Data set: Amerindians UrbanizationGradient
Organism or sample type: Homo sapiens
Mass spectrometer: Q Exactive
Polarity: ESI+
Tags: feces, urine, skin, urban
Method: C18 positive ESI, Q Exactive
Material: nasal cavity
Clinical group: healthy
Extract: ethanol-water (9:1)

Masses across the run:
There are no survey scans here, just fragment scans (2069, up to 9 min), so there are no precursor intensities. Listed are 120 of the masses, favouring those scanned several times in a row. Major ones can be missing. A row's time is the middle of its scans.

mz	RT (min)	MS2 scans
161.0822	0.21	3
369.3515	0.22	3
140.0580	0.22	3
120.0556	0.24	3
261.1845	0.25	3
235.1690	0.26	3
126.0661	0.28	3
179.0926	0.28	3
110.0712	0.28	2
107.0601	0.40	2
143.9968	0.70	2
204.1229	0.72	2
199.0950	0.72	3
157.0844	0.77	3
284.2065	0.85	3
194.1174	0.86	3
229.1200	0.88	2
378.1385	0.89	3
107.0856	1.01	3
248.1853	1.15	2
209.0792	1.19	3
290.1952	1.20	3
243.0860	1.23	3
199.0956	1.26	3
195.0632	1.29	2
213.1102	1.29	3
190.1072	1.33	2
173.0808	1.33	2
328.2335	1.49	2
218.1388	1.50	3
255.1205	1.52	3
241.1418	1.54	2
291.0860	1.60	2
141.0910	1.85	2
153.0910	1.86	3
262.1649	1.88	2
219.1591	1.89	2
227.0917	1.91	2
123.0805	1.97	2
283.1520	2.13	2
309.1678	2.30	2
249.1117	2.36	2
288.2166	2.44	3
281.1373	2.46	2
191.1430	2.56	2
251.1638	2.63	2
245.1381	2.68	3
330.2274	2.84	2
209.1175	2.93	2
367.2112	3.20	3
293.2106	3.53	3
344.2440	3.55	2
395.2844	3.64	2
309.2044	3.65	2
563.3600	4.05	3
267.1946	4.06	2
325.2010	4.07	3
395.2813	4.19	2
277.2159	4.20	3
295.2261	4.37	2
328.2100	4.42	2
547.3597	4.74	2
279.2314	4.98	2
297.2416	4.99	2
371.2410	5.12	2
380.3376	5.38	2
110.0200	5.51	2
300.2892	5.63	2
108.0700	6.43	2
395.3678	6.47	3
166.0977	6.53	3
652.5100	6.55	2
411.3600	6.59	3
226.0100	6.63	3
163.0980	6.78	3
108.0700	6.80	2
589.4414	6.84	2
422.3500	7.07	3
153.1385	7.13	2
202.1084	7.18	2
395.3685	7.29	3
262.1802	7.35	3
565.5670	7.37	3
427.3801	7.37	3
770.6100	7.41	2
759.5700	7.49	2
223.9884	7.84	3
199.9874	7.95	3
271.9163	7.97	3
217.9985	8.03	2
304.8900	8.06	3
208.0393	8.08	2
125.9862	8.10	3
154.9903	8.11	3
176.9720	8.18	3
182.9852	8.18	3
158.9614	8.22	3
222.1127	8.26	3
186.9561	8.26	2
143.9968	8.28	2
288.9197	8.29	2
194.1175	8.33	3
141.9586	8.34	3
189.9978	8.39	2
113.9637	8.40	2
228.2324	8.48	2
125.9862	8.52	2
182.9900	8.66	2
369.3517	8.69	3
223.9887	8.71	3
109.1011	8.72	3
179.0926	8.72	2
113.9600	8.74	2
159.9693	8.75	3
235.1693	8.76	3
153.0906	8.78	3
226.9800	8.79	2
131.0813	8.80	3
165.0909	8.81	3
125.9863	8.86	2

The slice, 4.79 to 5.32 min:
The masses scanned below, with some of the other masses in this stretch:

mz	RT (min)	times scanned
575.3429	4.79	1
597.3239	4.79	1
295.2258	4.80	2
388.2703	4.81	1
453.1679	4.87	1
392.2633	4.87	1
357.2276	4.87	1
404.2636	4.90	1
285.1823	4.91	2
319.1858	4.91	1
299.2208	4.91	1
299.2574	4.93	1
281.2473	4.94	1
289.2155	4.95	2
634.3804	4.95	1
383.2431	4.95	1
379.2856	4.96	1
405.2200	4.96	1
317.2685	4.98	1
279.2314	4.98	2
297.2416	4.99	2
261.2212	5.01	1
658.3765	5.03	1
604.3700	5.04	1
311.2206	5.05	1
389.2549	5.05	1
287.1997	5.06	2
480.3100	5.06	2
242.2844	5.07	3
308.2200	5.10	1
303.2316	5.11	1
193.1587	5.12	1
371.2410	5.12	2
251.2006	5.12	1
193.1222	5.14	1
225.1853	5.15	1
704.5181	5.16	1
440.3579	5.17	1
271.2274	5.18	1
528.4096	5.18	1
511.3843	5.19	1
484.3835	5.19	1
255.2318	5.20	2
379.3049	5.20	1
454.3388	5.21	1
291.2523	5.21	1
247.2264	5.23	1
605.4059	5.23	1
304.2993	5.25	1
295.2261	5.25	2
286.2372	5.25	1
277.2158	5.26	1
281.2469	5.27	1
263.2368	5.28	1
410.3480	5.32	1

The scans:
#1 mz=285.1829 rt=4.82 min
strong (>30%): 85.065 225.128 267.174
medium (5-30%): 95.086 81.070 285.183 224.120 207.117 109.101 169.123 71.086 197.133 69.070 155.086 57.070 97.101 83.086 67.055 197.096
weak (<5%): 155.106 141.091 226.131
Best ion formula, uncertain: C19H25O2+.
Peak formulas, by exact mass: 285.183 C19H25O2+ (precursor) | 267.174 C19H23O+ | 225.128 C16H17O+ | 207.117 C16H15+ | 197.133 C15H17+ | 197.096 C14H13O+ | 169.123 C10H17O2+ | 155.106 C9H15O2+ | 155.086 C12H11+ | 141.091 C8H13O2+ | 109.101 C8H13+ | 97.101 C7H13+ | 95.086 C7H11+ | 85.065 C5H9O+ | 83.086 C6H11+ | 81.070 C6H9+ | 71.086 C5H11+ | 69.070 C5H9+ | 67.055 C5H7+ | 57.070 C4H9+

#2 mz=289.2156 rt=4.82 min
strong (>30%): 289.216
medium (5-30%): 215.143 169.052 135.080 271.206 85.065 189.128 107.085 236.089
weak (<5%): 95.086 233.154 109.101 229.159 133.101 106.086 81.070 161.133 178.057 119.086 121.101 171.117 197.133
Best ion formula, uncertain: C19H29O2+.
Peak formulas, by exact mass: 289.216 C19H29O2+ (precursor) | 271.206 C19H27O+ | 233.154 C15H21O2+ | 229.159 C16H21O+ | 215.143 C15H19O+ | 189.128 C13H17O+ | 171.117 C13H15+ | 161.133 C12H17+ | 135.080 C9H11O+ | 119.086 C9H11+ | 109.101 C8H13+ | 107.085 C8H11+ | 95.086 C7H11+ | 85.065 C5H9O+ | 81.070 C6H9+

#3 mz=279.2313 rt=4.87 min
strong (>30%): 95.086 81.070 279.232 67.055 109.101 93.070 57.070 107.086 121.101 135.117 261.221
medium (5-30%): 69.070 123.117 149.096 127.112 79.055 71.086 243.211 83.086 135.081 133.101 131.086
Composition C18H31O2+; not identified further. Likely class: Fatty Acyls.
Peak formulas, by exact mass: 279.232 C18H31O2+ (precursor) | 261.221 C18H29O+ | 243.211 C18H27+ | 149.096 C10H13O+ | 135.117 C10H15+ | 135.081 C9H11O+ | 131.086 C10H11+ | 127.112 C8H15O+ | 123.117 C9H15+ | 109.101 C8H13+ | 107.086 C8H11+ | 95.086 C7H11+ | 93.070 C7H9+ | 83.086 C6H11+ | 81.070 C6H9+ | 79.055 C6H7+ | 71.086 C5H11+ | 69.070 C5H9+ | 67.055 C5H7+ | 57.070 C4H9+

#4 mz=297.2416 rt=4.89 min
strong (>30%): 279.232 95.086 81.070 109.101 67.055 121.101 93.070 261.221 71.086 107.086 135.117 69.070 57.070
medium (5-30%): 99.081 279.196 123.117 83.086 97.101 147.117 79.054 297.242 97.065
Composition C18H33O3+; not identified further.
Peak formulas, by exact mass: 297.242 C18H33O3+ (precursor) | 279.232 C18H31O2+ | 261.221 C18H29O+ | 147.117 C11H15+ | 135.117 C10H15+ | 123.117 C9H15+ | 109.101 C8H13+ | 107.086 C8H11+ | 99.081 C6H11O+ | 97.101 C7H13+ | 97.065 C6H9O+ | 95.086 C7H11+ | 93.070 C7H9+ | 83.086 C6H11+ | 81.070 C6H9+ | 79.054 C6H7+ | 71.086 C5H11+ | 69.070 C5H9+ | 67.055 C5H7+ | 57.070 C4H9+

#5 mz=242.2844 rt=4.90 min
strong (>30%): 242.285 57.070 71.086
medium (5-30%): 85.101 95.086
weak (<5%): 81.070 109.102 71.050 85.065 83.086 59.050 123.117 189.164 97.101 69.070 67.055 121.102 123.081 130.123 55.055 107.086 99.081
Composition C16H36N+; not identified further.
Peak formulas, by exact mass: 242.285 C16H36N+ (precursor) | 97.101 C7H13+ | 85.101 C6H13+ | 83.086 C6H11+ | 71.086 C5H11+ | 69.070 C5H9+ | 57.070 C4H9+ | 55.055 C4H7+

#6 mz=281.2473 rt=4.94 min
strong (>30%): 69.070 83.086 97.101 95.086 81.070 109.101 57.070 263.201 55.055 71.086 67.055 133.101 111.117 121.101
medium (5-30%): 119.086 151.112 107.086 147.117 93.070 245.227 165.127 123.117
Composition C18H33O2+; not identified further. Likely class: Fatty Acyls.
Peak formulas, by exact mass: 245.227 C18H29+ | 165.127 C11H17O+ | 151.112 C10H15O+ | 147.117 C11H15+ | 123.117 C9H15+ | 119.086 C9H11+ | 111.117 C8H15+ | 109.101 C8H13+ | 107.086 C8H11+ | 97.101 C7H13+ | 95.086 C7H11+ | 93.070 C7H9+ | 83.086 C6H11+ | 81.070 C6H9+ | 71.086 C5H11+ | 69.070 C5H9+ | 67.055 C5H7+ | 57.070 C4H9+ | 55.055 C4H7+

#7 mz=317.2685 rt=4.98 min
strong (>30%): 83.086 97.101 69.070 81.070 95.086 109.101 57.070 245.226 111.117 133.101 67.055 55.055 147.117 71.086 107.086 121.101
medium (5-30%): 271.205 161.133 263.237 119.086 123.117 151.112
Likely 9,10-Dihydroxystearic acid, CCCCCCCCC(O)C(O)CCCCCCCC(=O)O or a close isomer (C18H36O4, [M+H]+). Likely class: Fatty Acyls.
Peak formulas, by exact mass: 263.237 C18H31O+ | 245.226 C18H29+ | 161.133 C12H17+ | 151.112 C10H15O+ | 147.117 C11H15+ | 123.117 C9H15+ | 119.086 C9H11+ | 111.117 C8H15+ | 109.101 C8H13+ | 107.086 C8H11+ | 97.101 C7H13+ | 95.086 C7H11+ | 83.086 C6H11+ | 81.070 C6H9+ | 71.086 C5H11+ | 69.070 C5H9+ | 67.055 C5H7+ | 57.070 C4H9+ | 55.055 C4H7+

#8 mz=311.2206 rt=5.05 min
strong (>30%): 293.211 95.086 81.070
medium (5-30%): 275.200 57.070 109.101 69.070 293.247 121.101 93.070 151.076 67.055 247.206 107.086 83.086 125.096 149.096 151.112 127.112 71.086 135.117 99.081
Composition C18H31O4+; not identified further.
Peak formulas, by exact mass: 293.211 C18H29O3+ | 275.200 C18H27O2+ | 247.206 C17H27O+ | 151.112 C10H15O+ | 151.076 C9H11O2+ | 149.096 C10H13O+ | 135.117 C10H15+ | 127.112 C8H15O+ | 109.101 C8H13+ | 107.086 C8H11+ | 99.081 C6H11O+ | 95.086 C7H11+ | 93.070 C7H9+ | 83.086 C6H11+ | 81.070 C6H9+ | 71.086 C5H11+ | 69.070 C5H9+ | 67.055 C5H7+ | 57.070 C4H9+

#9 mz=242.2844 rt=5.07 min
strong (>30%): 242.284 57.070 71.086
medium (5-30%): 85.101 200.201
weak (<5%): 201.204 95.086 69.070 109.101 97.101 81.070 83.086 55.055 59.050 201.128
Composition C16H36N+; not identified further. Likely class: Organonitrogen compounds.
Peak formulas, by exact mass: 242.284 C16H36N+ (precursor) | 85.101 C6H13+ | 71.086 C5H11+ | 69.070 C5H9+ | 57.070 C4H9+

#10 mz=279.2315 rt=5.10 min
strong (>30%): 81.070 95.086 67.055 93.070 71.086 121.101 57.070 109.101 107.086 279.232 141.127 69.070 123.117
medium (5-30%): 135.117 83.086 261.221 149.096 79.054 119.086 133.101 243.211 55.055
Composition C18H31O2+; not identified further.
Peak formulas, by exact mass: 279.232 C18H31O2+ (precursor) | 261.221 C18H29O+ | 243.211 C18H27+ | 149.096 C10H13O+ | 141.127 C9H17O+ | 135.117 C10H15+ | 123.117 C9H15+ | 119.086 C9H11+ | 109.101 C8H13+ | 107.086 C8H11+ | 95.086 C7H11+ | 93.070 C7H9+ | 83.086 C6H11+ | 81.070 C6H9+ | 79.054 C6H7+ | 71.086 C5H11+ | 69.070 C5H9+ | 67.055 C5H7+ | 57.070 C4H9+ | 55.055 C4H7+

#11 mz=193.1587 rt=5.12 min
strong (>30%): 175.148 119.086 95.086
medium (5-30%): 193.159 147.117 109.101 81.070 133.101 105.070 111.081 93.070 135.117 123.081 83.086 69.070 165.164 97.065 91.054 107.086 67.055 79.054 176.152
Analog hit: FA 14:1 | [M+H-H2O]+ | delta -16.0313 | -CH4. Ion formula C13H21O+. Treat the relationship as a lead only.
Peak formulas, by exact mass: 193.159 C13H21O+ (precursor) | 175.148 C13H19+ | 147.117 C11H15+ | 135.117 C10H15+ | 119.086 C9H11+ | 111.081 C7H11O+ | 109.101 C8H13+ | 107.086 C8H11+ | 105.070 C8H9+ | 97.065 C6H9O+ | 95.086 C7H11+ | 93.070 C7H9+ | 91.054 C7H7+ | 83.086 C6H11+ | 81.070 C6H9+ | 79.054 C6H7+ | 69.070 C5H9+ | 67.055 C5H7+

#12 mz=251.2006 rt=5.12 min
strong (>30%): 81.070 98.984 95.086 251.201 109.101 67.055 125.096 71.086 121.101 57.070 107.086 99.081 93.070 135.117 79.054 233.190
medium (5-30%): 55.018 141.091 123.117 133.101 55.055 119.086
Composition C16H27O2+; not identified further. Likely class: Fatty Acyls.
Peak formulas, by exact mass: 251.201 C16H27O2+ (precursor) | 233.190 C16H25O+ | 141.091 C8H13O2+ | 135.117 C10H15+ | 123.117 C9H15+ | 119.086 C9H11+ | 109.101 C8H13+ | 107.086 C8H11+ | 99.081 C6H11O+ | 95.086 C7H11+ | 93.070 C7H9+ | 81.070 C6H9+ | 79.054 C6H7+ | 71.086 C5H11+ | 67.055 C5H7+ | 57.070 C4H9+ | 55.055 C4H7+ | 55.018 C3H3O+

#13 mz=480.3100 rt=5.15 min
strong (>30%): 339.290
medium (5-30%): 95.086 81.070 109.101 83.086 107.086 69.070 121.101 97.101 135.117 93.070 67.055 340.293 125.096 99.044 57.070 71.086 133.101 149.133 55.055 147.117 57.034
Level 3: LPE 18:1 | C23H46NO7P | [M+H]+.
Peak formulas, by exact mass: 339.290 C21H39O3+ | 149.133 C11H17+ | 147.117 C11H15+ | 135.117 C10H15+ | 109.101 C8H13+ | 107.086 C8H11+ | 99.044 C5H7O2+ | 97.101 C7H13+ | 95.086 C7H11+ | 93.070 C7H9+ | 83.086 C6H11+ | 81.070 C6H9+ | 71.086 C5H11+ | 69.070 C5H9+ | 67.055 C5H7+ | 57.070 C4H9+ | 57.034 C3H5O+ | 55.055 C4H7+

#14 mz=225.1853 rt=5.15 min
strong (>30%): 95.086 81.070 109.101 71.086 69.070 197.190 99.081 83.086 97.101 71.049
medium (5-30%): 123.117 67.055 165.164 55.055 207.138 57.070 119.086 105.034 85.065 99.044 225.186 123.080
Composition C14H25O2+; not identified further.
Peak formulas, by exact mass: 225.186 C14H25O2+ (precursor) | 197.190 C13H25O+ | 165.164 C12H21+ | 123.117 C9H15+ | 119.086 C9H11+ | 109.101 C8H13+ | 99.081 C6H11O+ | 99.044 C5H7O2+ | 97.101 C7H13+ | 95.086 C7H11+ | 85.065 C5H9O+ | 83.086 C6H11+ | 81.070 C6H9+ | 71.086 C5H11+ | 71.049 C4H7O+ | 69.070 C5H9+ | 67.055 C5H7+ | 57.070 C4H9+ | 55.055 C4H7+

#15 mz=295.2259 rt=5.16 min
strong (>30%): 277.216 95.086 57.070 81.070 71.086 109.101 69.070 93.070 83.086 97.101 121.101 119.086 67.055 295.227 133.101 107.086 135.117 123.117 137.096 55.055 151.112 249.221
Composition C18H31O3+; not identified further.
Peak formulas, by exact mass: 295.227 C18H31O3+ (precursor) | 277.216 C18H29O2+ | 249.221 C17H29O+ | 151.112 C10H15O+ | 137.096 C9H13O+ | 135.117 C10H15+ | 123.117 C9H15+ | 119.086 C9H11+ | 109.101 C8H13+ | 107.086 C8H11+ | 97.101 C7H13+ | 95.086 C7H11+ | 93.070 C7H9+ | 83.086 C6H11+ | 81.070 C6H9+ | 71.086 C5H11+ | 69.070 C5H9+ | 67.055 C5H7+ | 57.070 C4H9+ | 55.055 C4H7+

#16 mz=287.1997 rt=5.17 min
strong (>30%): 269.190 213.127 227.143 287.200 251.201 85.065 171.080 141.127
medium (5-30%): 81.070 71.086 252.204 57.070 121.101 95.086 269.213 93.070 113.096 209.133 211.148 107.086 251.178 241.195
Best ion formula, uncertain: C19H27O2+. This ion alone may not settle the call.
Peak formulas, by exact mass: 287.200 C19H27O2+ (precursor) | 269.190 C19H25O+ | 251.178 C19H23+ | 241.195 C18H25+ | 227.143 C16H19O+ | 213.127 C15H17O+ | 211.148 C16H19+ | 209.133 C16H17+ | 171.080 C12H11O+ | 141.127 C9H17O+ | 113.096 C7H13O+ | 107.086 C8H11+ | 95.086 C7H11+ | 93.070 C7H9+ | 85.065 C5H9O+ | 81.070 C6H9+ | 71.086 C5H11+ | 57.070 C4H9+

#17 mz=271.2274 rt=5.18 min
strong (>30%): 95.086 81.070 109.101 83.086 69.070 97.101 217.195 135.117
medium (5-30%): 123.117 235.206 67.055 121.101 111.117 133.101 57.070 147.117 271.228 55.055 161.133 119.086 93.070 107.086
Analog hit: 8-hydroxy-8-(3-octyloxiran-2-yl)octanoic acid | CCCCCCCCC1OC1C(O)CCCCCCC(=O)O | [M+H-H2O]+ | delta -26.0157 | -C2H2. That gives C16H31O3+. The formula is firmer than the structure.
Peak formulas, by exact mass: 271.228 C16H31O3+ (precursor) | 235.206 C16H27O+ | 217.195 C16H25+ | 147.117 C11H15+ | 135.117 C10H15+ | 123.117 C9H15+ | 119.086 C9H11+ | 111.117 C8H15+ | 109.101 C8H13+ | 107.086 C8H11+ | 97.101 C7H13+ | 95.086 C7H11+ | 93.070 C7H9+ | 83.086 C6H11+ | 81.070 C6H9+ | 69.070 C5H9+ | 67.055 C5H7+ | 57.070 C4H9+ | 55.055 C4H7+

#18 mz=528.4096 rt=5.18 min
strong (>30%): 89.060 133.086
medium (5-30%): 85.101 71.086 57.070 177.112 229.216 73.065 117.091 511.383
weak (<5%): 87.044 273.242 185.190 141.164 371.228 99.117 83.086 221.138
Likely CCCCCCCCCCOCCOCCOCCOCCOCCOCCOCCOCCO or a close isomer (C26H54O9, [M+NH4]+). Likely class: Organooxygen compounds.
Peak formulas, by exact mass: 511.383 C26H55O9+ | 229.216 C14H29O2+ | 177.112 C8H17O4+ | 117.091 C6H13O2+ | 89.060 C4H9O2+ | 87.044 C4H7O2+ | 85.101 C6H13+ | 73.065 C4H9O+ | 71.086 C5H11+ | 57.070 C4H9+

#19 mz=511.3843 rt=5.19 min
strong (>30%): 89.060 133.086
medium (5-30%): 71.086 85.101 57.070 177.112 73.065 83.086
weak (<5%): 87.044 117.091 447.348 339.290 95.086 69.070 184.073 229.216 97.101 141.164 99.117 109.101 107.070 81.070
Elutes with scan 18, and the two masses fit one molecule, C26H54O9, as [M+NH4]+ there and [M+H]+ here. So this ion is probably C26H55O9+.
Chance of each structure for C26H54O9 [M+H]+: CCCCCCCCCCOCCOCCOCCOCCOCCOCCOCCOCCO: 43% | something else: 57%
Peak formulas, by exact mass: 177.112 C8H17O4+ | 117.091 C6H13O2+ | 89.060 C4H9O2+ | 87.044 C4H7O2+ | 85.101 C6H13+ | 83.086 C6H11+ | 73.065 C4H9O+ | 71.086 C5H11+ | 57.070 C4H9+

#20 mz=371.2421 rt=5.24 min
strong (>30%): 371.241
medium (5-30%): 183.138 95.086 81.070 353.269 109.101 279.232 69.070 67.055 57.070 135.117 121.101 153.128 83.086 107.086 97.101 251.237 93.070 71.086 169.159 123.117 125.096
Best ion formula, uncertain: C20H35O6+. This scan alone may not settle the call.
Peak formulas, by exact mass: 371.241 C20H35O6+ (precursor) | 279.232 C18H31O2+ | 251.237 C17H31O+ | 183.138 C11H19O2+ | 169.159 C11H21O+ | 153.128 C10H17O+ | 135.117 C10H15+ | 123.117 C9H15+ | 109.101 C8H13+ | 107.086 C8H11+ | 97.101 C7H13+ | 95.086 C7H11+ | 93.070 C7H9+ | 83.086 C6H11+ | 81.070 C6H9+ | 71.086 C5H11+ | 69.070 C5H9+ | 67.055 C5H7+ | 57.070 C4H9+

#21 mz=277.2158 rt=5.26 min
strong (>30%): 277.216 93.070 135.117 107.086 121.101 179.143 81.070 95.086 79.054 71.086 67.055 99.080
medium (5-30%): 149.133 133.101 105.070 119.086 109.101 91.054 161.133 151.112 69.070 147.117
Composition C18H29O2+; not identified further.
Peak formulas, by exact mass: 277.216 C18H29O2+ (precursor) | 179.143 C12H19O+ | 161.133 C12H17+ | 151.112 C10H15O+ | 149.133 C11H17+ | 147.117 C11H15+ | 135.117 C10H15+ | 119.086 C9H11+ | 109.101 C8H13+ | 107.086 C8H11+ | 105.070 C8H9+ | 99.080 C6H11O+ | 95.086 C7H11+ | 93.070 C7H9+ | 91.054 C7H7+ | 81.070 C6H9+ | 79.054 C6H7+ | 71.086 C5H11+ | 69.070 C5H9+ | 67.055 C5H7+

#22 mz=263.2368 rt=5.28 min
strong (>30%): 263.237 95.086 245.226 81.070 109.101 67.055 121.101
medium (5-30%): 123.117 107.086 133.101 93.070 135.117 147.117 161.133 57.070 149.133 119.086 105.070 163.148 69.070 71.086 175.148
Composition C18H31O+; not identified further. Likely class: Fatty Acyls.
Peak formulas, by exact mass: 263.237 C18H31O+ (precursor) | 245.226 C18H29+ | 175.148 C13H19+ | 163.148 C12H19+ | 161.133 C12H17+ | 149.133 C11H17+ | 147.117 C11H15+ | 135.117 C10H15+ | 123.117 C9H15+ | 119.086 C9H11+ | 109.101 C8H13+ | 107.086 C8H11+ | 105.070 C8H9+ | 95.086 C7H11+ | 93.070 C7H9+ | 81.070 C6H9+ | 71.086 C5H11+ | 69.070 C5H9+ | 67.055 C5H7+ | 57.070 C4H9+

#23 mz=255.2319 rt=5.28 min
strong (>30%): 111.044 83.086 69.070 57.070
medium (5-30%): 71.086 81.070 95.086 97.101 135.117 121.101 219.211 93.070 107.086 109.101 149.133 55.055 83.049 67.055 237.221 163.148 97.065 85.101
Composition C16H31O2+; not identified further.
Peak formulas, by exact mass: 237.221 C16H29O+ | 219.211 C16H27+ | 135.117 C10H15+ | 109.101 C8H13+ | 107.086 C8H11+ | 97.101 C7H13+ | 97.065 C6H9O+ | 95.086 C7H11+ | 93.070 C7H9+ | 85.101 C6H13+ | 83.086 C6H11+ | 83.049 C5H7O+ | 81.070 C6H9+ | 71.086 C5H11+ | 69.070 C5H9+ | 67.055 C5H7+ | 57.070 C4H9+ | 55.055 C4H7+

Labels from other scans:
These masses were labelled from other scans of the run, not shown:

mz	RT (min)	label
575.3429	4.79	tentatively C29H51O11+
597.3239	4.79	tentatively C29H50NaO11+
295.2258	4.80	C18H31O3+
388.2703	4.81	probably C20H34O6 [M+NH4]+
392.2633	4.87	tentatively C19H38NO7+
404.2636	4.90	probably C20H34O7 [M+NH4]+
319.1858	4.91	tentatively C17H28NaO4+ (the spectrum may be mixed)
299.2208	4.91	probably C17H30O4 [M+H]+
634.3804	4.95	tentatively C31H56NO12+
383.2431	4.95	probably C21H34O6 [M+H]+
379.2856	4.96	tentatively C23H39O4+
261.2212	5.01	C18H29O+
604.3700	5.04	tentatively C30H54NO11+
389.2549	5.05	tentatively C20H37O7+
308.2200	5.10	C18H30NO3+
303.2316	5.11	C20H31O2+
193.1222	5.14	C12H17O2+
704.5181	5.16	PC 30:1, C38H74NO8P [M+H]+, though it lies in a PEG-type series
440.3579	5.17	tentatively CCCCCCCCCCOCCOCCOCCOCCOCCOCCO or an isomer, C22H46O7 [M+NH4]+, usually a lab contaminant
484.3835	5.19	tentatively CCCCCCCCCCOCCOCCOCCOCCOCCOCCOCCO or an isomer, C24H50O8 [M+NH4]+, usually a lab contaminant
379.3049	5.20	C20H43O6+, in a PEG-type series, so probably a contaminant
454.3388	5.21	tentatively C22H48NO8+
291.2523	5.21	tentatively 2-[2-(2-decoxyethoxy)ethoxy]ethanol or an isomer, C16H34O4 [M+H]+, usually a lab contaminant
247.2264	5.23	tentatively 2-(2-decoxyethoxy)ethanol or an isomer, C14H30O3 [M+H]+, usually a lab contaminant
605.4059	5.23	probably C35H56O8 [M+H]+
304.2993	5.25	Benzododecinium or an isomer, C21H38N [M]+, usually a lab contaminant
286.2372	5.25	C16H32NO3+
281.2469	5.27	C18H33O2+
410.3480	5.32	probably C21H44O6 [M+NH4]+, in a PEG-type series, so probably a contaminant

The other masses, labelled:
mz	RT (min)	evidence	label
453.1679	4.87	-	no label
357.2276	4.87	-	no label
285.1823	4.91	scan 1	tentatively C19H25O2+
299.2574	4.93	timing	probably [M+H-H2O]+ of the molecule that gives 317.2685 (likely 9,10-Dihydroxystearic acid or an isomer)
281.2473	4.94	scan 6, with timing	probably [M+H-2H2O]+ of the molecule that gives 317.2685 (likely 9,10-Dihydroxystearic acid or an isomer)
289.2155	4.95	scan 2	tentatively C19H29O2+
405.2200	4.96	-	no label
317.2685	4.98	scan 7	likely 9,10-Dihydroxystearic acid or an isomer, C18H36O4 [M+H]+
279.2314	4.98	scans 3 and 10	C18H31O2+
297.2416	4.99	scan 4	C18H33O3+
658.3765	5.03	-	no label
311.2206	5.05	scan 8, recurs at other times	C18H31O4+ (perhaps background, or a peak's tail)
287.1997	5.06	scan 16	tentatively C19H27O2+
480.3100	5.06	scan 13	LPE 18:1, C23H46NO7P [M+H]+
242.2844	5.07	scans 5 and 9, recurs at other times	C16H36N+ (perhaps background, or a peak's tail)
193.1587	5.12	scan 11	C13H21O+
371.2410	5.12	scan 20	tentatively C20H35O6+
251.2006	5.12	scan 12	C16H27O2+
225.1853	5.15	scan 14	C14H25O2+
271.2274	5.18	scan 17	C16H31O3+
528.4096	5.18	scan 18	likely CCCCCCCCCCOCCOCCOCCOCCOCCOCCOCCOCCO or an isomer, C26H54O9 [M+NH4]+, usually a lab contaminant
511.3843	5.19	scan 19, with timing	probably [M+H]+ of the molecule that gives 528.4096 (likely CCCCCCCCCCOCCOCCOCCOCCOCCOCCOCCOCCO or an isomer), usually a lab contaminant
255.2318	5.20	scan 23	C16H31O2+
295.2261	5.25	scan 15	C18H31O3+
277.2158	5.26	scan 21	C18H29O2+
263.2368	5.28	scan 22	C18H31O+

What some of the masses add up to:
- At 4.98 min, 3 masses probably come from one molecule, likely 9,10-Dihydroxystearic acid or an isomer (C18H36O4): 317.2685 [M+H]+, 299.2574 [M+H-H2O]+ and 281.2473 [M+H-2H2O]+.
- At 5.18 min, 2 masses probably come from one molecule, likely CCCCCCCCCCOCCOCCOCCOCCOCCOCCOCCOCCO or an isomer (C26H54O9), usually a lab contaminant: 528.4096 [M+NH4]+ and 511.3843 [M+H]+.